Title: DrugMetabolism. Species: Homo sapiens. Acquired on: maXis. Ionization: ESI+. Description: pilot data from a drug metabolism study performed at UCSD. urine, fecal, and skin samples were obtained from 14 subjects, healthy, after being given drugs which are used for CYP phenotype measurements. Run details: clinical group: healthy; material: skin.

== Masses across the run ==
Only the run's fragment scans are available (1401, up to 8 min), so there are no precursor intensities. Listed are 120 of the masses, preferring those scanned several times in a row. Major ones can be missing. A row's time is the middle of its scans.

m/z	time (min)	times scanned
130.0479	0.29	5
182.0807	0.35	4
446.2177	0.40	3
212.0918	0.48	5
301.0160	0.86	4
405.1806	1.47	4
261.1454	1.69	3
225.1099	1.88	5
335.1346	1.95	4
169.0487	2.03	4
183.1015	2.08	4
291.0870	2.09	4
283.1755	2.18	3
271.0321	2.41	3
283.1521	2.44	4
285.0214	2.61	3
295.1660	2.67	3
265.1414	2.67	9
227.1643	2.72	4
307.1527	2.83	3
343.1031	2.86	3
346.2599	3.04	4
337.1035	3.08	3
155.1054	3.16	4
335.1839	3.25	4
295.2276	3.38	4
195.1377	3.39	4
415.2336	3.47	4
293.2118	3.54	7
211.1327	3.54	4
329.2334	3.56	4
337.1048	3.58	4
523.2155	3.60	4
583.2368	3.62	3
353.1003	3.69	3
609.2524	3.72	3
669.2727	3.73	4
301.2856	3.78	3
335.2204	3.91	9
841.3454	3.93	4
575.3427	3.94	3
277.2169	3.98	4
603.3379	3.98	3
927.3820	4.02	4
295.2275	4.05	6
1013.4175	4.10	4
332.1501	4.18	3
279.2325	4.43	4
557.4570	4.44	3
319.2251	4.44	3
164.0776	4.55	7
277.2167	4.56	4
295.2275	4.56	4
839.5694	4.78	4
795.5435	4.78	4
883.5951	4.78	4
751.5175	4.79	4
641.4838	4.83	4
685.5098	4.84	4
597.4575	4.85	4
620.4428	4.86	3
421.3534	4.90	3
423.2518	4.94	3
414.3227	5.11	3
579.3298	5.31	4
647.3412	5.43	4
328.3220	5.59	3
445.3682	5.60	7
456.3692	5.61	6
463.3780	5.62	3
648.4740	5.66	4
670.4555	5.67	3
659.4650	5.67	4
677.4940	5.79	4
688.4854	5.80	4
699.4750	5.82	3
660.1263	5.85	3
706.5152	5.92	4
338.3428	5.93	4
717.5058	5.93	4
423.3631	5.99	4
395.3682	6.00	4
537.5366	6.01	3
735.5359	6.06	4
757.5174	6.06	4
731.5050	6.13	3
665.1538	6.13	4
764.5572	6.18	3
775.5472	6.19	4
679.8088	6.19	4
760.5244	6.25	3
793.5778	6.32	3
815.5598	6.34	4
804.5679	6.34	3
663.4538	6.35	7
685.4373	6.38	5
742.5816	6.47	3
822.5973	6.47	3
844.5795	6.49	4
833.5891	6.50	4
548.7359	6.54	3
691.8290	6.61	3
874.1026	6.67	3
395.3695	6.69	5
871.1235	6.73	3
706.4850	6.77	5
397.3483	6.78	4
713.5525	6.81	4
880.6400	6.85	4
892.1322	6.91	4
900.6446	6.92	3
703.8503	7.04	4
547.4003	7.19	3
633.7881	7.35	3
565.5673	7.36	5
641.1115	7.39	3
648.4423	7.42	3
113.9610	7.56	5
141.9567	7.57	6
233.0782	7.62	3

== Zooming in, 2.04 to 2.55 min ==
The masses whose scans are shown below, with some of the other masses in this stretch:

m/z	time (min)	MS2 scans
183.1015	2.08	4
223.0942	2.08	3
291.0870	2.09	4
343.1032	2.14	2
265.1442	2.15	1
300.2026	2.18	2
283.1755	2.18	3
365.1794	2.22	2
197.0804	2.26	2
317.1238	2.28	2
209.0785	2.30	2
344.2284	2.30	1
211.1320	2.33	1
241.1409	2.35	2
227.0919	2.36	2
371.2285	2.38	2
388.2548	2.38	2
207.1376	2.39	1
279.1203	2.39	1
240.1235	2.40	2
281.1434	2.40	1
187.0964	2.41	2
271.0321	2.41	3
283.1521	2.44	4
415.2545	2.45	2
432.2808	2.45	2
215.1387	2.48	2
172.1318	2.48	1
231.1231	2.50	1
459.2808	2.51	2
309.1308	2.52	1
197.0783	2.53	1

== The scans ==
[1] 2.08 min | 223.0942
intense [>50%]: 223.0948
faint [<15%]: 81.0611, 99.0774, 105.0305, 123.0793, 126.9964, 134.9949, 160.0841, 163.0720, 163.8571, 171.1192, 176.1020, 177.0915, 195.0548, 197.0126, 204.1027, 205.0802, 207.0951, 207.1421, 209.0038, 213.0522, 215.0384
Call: The ion is C10H16NaO4+. A better scan would help confirm this.

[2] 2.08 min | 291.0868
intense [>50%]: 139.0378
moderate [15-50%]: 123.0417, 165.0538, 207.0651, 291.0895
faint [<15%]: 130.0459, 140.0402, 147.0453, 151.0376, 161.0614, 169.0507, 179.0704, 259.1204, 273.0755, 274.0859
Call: C15H15O6+; most likely C15H14O6 as [M+H]+. No structure assigned. A better scan would help confirm this.
Chance of each structure for C15H14O6 [M+H]+:
- epicatechin, Oc1cc(O)c2c(c1)OC(c1ccc(O)c(O)c1)C(O)C2 (0.24)
- 3`,4,4`,5,7-Pentahydroxyflavan, Oc1cc(O)c2c(c1)OC(c1ccc(O)c(O)c1)CC2O (0.05)
- something else (0.71)
Peak formulas, by exact mass:
- 139.0378 = C7H7O3+
- 151.0376 = C8H7O3+
- 165.0538 = C9H9O3+
- 179.0704 = C10H11O3+
- 207.0651 = C11H11O4+
- 273.0755 = C15H13O5+

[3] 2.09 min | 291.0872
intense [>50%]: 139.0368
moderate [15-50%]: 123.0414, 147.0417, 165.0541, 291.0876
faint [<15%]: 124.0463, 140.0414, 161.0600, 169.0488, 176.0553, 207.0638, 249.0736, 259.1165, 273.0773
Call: Neutral formula C15H14O6 ([M+H]+); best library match epicatechin, SMILES Oc1cc(O)c2c(c1)OC(c1ccc(O)c(O)c1)C(O)C2. Could also be 3`,4,4`,5,7-Pentahydroxyflavan (Oc1cc(O)c2c(c1)OC(c1ccc(O)c(O)c1)CC2O). (Flavonoids).
Peak formulas, by exact mass:
- 139.0368 = C7H7O3+
- 147.0417 = C9H7O2+
- 161.0600 = C10H9O2+
- 165.0541 = C9H9O3+
- 169.0488 = C8H9O4+
- 207.0638 = C11H11O4+
- 249.0736 = C13H13O5+
- 273.0773 = C15H13O5+
- 291.0876 = precursor

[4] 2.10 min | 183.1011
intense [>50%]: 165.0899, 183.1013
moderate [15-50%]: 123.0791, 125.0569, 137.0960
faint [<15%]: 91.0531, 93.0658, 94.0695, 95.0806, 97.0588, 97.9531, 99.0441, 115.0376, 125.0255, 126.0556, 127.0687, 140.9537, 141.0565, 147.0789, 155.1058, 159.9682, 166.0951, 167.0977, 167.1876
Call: Tentative composition C10H15O3+.
Peak formulas, by exact mass:
- 91.0531 = C7H7+
- 99.0441 = C5H7O2+
- 115.0376 = C5H7O3+
- 123.0791 = C8H11O+
- 137.0960 = C9H13O+
- 147.0789 = C10H11O+
- 155.1058 = C9H15O2+
- 165.0899 = C10H13O2+
- 183.1013 = precursor

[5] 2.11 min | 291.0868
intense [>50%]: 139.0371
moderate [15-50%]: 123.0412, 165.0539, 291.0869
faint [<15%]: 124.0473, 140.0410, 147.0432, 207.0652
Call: Neutral formula C15H14O6 ([M+H]+); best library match epicatechin, SMILES Oc1cc(O)c2c(c1)OC(c1ccc(O)c(O)c1)C(O)C2. The spectrum does not separate it from 3`,4,4`,5,7-Pentahydroxyflavan (Oc1cc(O)c2c(c1)OC(c1ccc(O)c(O)c1)CC2O). Compound class: Phenylpropanoids and polyketides / Flavonoids.
Peak formulas, by exact mass:
- 139.0371 = C7H7O3+
- 147.0432 = C9H7O2+
- 165.0539 = C9H9O3+
- 207.0652 = C11H11O4+
- 291.0869 = precursor

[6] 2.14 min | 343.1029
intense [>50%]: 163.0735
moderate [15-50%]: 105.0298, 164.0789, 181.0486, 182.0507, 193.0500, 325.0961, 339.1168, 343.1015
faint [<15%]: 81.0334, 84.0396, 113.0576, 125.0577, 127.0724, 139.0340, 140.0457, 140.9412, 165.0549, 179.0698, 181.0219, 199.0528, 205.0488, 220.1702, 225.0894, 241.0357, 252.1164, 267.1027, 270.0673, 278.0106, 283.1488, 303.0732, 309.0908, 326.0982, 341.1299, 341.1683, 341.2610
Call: C15H19O9+; most likely C15H20O10 as [M+H-H2O]+. No structure assigned. A better scan would help confirm this.
Chance of each structure for C15H20O10 [M+H-H2O]+:
- COc1cc(C(=O)OCC2OC(O)C(O)C(O)C2O)cc(OC)c1O (0.42)
- Benzoic acid + 1O, 2MeO, O-Hex, COc1cc(C(=O)OC2OC(CO)C(O)C(O)C2O)cc(OC)c1O (0.08)
- COc1cc(C(=O)OC2C(O)OC(CO)C(O)C2O)cc(OC)c1O (0.04)
- COc1cc(C(=O)OCC(O)C(O)C(O)C(O)C=O)cc(OC)c1O (in silico) (0.03)
- something else (0.43)
Peak formulas, by exact mass:
- 81.0334 = C5H5O+
- 113.0576 = C6H9O2+
- 125.0577 = C7H9O2+
- 163.0735 = C10H11O2+
- 165.0549 = C9H9O3+
- 179.0698 = C10H11O3+
- 181.0486 = C9H9O4+
- 193.0500 = C10H9O4+
- 205.0488 = C11H9O4+
- 241.0357 = C10H9O7+
- 343.1015 = precursor

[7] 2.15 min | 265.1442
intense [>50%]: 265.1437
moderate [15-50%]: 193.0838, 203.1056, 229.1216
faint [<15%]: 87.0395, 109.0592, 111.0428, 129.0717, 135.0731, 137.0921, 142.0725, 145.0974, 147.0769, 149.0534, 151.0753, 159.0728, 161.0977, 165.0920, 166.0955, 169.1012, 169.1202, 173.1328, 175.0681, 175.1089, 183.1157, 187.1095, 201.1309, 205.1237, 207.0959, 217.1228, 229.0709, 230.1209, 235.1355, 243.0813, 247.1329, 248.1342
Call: The ion is C15H21O4+.

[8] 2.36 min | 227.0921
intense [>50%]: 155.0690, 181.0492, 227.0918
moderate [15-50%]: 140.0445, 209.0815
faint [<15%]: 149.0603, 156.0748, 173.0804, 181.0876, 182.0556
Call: C11H15O5+; most likely C11H14O5 as [M+H]+. No structure assigned. Class: Organooxygen compounds.
Chance of each structure for C11H14O5 [M+H]+:
- COc1cc(C(=O)CCO)cc(OC)c1O (0.40)
- something else (0.60)
Peak formulas, by exact mass:
- 149.0603 = C9H9O2+
- 155.0690 = C8H11O3+
- 173.0804 = C8H13O4+
- 181.0492 = C9H9O4+
- 209.0815 = C11H13O4+
- 227.0918 = precursor

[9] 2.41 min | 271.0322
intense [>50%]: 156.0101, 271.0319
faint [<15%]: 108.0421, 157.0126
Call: [M+H]+ of sulfamethizole (C9H10N4O2S2); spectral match. Cc1nnc(NS(=O)(=O)c2ccc(N)cc2)s1. Compound class: Benzenoids > Benzene and substituted derivatives.
Peak formulas, by exact mass:
- 156.0101 = C6H6NO2S+ from *S(=O)(=O)c1ccc(N)cc1
- 271.0319 = precursor

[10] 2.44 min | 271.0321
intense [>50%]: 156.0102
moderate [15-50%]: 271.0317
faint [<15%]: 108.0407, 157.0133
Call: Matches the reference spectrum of sulfamethizole. Formula C9H10N4O2S2, ion [M+H]+, structure Cc1nnc(NS(=O)(=O)c2ccc(N)cc2)s1. Belongs to Benzene and substituted derivatives.
Peak formulas, by exact mass:
- 156.0102 = C6H6NO2S+ from *S(=O)(=O)c1ccc(N)cc1
- 271.0317 = precursor

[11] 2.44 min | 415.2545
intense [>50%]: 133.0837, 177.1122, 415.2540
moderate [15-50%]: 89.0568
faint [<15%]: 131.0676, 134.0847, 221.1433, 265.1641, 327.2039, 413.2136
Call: Putatively Nonaethylene glycol (C18H38O10, [M+H]+): OCCOCCOCCOCCOCCOCCOCCOCCOCCO. Belongs to Organic oxygen compounds > Organooxygen compounds.
Peak formulas, by exact mass:
- 133.0837 = C6H13O3+ from *CCOCCOCCO
- 177.1122 = C8H17O4+ from *CCOCCOCCOCCO
- 265.1641 = C12H25O6+ from *CCOCCOCCOCCOCCOCCO
- 415.2540 = precursor

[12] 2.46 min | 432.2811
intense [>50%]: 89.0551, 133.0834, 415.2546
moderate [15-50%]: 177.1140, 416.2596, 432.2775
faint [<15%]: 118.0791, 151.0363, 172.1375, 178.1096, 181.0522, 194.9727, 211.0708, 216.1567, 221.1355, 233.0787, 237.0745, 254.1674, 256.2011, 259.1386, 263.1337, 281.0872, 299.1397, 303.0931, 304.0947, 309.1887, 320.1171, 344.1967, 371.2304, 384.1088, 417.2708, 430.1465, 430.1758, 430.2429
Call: Elutes with scan 11, and the two masses fit one molecule, C18H38O10, as [M+H]+ there and [M+NH4]+ here. That would make the ion C18H42NO10+.
Peak formulas, by exact mass:
- 216.1567 = C11H22NO3+
- 221.1355 = C10H21O5+
- 415.2546 = C18H39O10+
- 432.2775 = precursor

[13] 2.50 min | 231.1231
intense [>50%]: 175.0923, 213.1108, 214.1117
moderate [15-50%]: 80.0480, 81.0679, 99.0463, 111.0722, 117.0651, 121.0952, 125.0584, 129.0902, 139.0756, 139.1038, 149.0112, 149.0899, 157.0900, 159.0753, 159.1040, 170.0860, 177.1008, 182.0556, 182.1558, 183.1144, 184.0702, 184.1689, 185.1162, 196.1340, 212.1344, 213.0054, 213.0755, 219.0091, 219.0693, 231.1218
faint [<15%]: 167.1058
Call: Tentative composition C11H19O5+. A better scan would help confirm this. Some main peaks are unassigned, so the spectrum may be mixed.

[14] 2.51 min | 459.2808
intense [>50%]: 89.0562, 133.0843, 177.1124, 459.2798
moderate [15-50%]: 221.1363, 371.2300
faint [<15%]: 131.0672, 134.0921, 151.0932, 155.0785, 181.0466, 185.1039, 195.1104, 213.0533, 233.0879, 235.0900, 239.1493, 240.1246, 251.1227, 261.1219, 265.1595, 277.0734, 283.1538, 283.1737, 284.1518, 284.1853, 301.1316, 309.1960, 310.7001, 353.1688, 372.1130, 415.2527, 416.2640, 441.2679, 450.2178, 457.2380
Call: [M+H]+ of C20H42O11, probably decaethylene glycol, OCCOCCOCCOCCOCCOCCOCCOCCOCCOCCO. A better scan would help confirm this.
Chance of each structure for C20H42O11 [M+H]+:
- decaethylene glycol, OCCOCCOCCOCCOCCOCCOCCOCCOCCOCCO (0.76)
- something else (0.24)
Peak formulas, by exact mass:
- 133.0843 = C6H13O3+ from *CCOCCOCCO
- 177.1124 = C8H17O4+ from *CCOCCOCCOCCO
- 221.1363 = C10H21O5+ from *CCOCCOCCOCCOCCO
- 239.1493 = C10H23O6+ from *OCCOCCOCCOCCOCCO
- 277.0734 = C7H17O11+
- 283.1737 = C12H27O7+ from *OCCOCCOCCOCCOCCOCCO
- 415.2527 = C18H39O10+
- 441.2679 = C20H41O10+
- 459.2798 = precursor

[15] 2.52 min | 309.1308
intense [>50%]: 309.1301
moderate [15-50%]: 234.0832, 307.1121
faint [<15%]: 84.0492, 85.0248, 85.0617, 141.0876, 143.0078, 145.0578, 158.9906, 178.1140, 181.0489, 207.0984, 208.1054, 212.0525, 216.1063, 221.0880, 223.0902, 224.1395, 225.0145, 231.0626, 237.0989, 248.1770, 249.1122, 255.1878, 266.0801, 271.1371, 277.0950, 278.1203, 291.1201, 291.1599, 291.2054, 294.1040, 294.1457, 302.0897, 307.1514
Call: The ion is C14H22NaO6+. A better scan would help confirm this.

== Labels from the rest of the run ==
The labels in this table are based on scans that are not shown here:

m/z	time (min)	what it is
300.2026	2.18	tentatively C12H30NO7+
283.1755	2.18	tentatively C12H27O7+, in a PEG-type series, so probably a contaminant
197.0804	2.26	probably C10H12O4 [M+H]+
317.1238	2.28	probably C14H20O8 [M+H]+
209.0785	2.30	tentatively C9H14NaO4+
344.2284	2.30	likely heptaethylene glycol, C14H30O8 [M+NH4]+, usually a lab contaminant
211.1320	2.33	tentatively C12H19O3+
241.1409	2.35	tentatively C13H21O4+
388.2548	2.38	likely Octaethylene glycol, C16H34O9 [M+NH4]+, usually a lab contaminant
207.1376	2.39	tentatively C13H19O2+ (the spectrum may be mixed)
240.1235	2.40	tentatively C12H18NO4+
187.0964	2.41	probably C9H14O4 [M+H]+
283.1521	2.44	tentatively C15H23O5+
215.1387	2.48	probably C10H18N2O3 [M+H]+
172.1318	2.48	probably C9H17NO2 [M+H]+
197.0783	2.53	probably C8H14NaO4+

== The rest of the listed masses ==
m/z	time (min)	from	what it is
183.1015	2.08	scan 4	tentatively C10H15O3+
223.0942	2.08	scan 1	probably C10H16NaO4+
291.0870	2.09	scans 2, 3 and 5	putatively epicatechin or an isomer, C15H14O6 [M+H]+
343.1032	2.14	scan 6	probably C15H20O10 [M+H-H2O]+
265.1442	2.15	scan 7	probably C15H21O4+
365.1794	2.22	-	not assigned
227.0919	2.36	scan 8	probably C11H14O5 [M+H]+
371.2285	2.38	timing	probably [M+H]+ of the molecule that gives 388.2548 (likely Octaethylene glycol), usually a lab contaminant
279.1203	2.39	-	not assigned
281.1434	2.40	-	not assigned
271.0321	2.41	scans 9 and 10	putatively sulfamethizole, C9H10N4O2S2 [M+H]+, often an added standard
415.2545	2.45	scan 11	putatively Nonaethylene glycol, C18H38O10 [M+H]+, usually a lab contaminant
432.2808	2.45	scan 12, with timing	probably [M+NH4]+ of the molecule that gives 415.2545 (putatively Nonaethylene glycol), usually a lab contaminant
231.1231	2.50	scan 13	tentatively C11H19O5+ (the spectrum may be mixed)
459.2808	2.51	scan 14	likely decaethylene glycol, C20H42O11 [M+H]+, usually a lab contaminant
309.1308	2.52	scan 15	probably C14H22NaO6+

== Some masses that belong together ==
- At 2.38 min, 2 masses probably come from one molecule, likely Octaethylene glycol (C16H34O9), usually a lab contaminant: 388.2548 [M+NH4]+ and 371.2285 [M+H]+.
- At 2.45 min, 2 masses probably come from one molecule, putatively Nonaethylene glycol (C18H38O10), usually a lab contaminant: 415.2545 [M+H]+ and 432.2808 [M+NH4]+.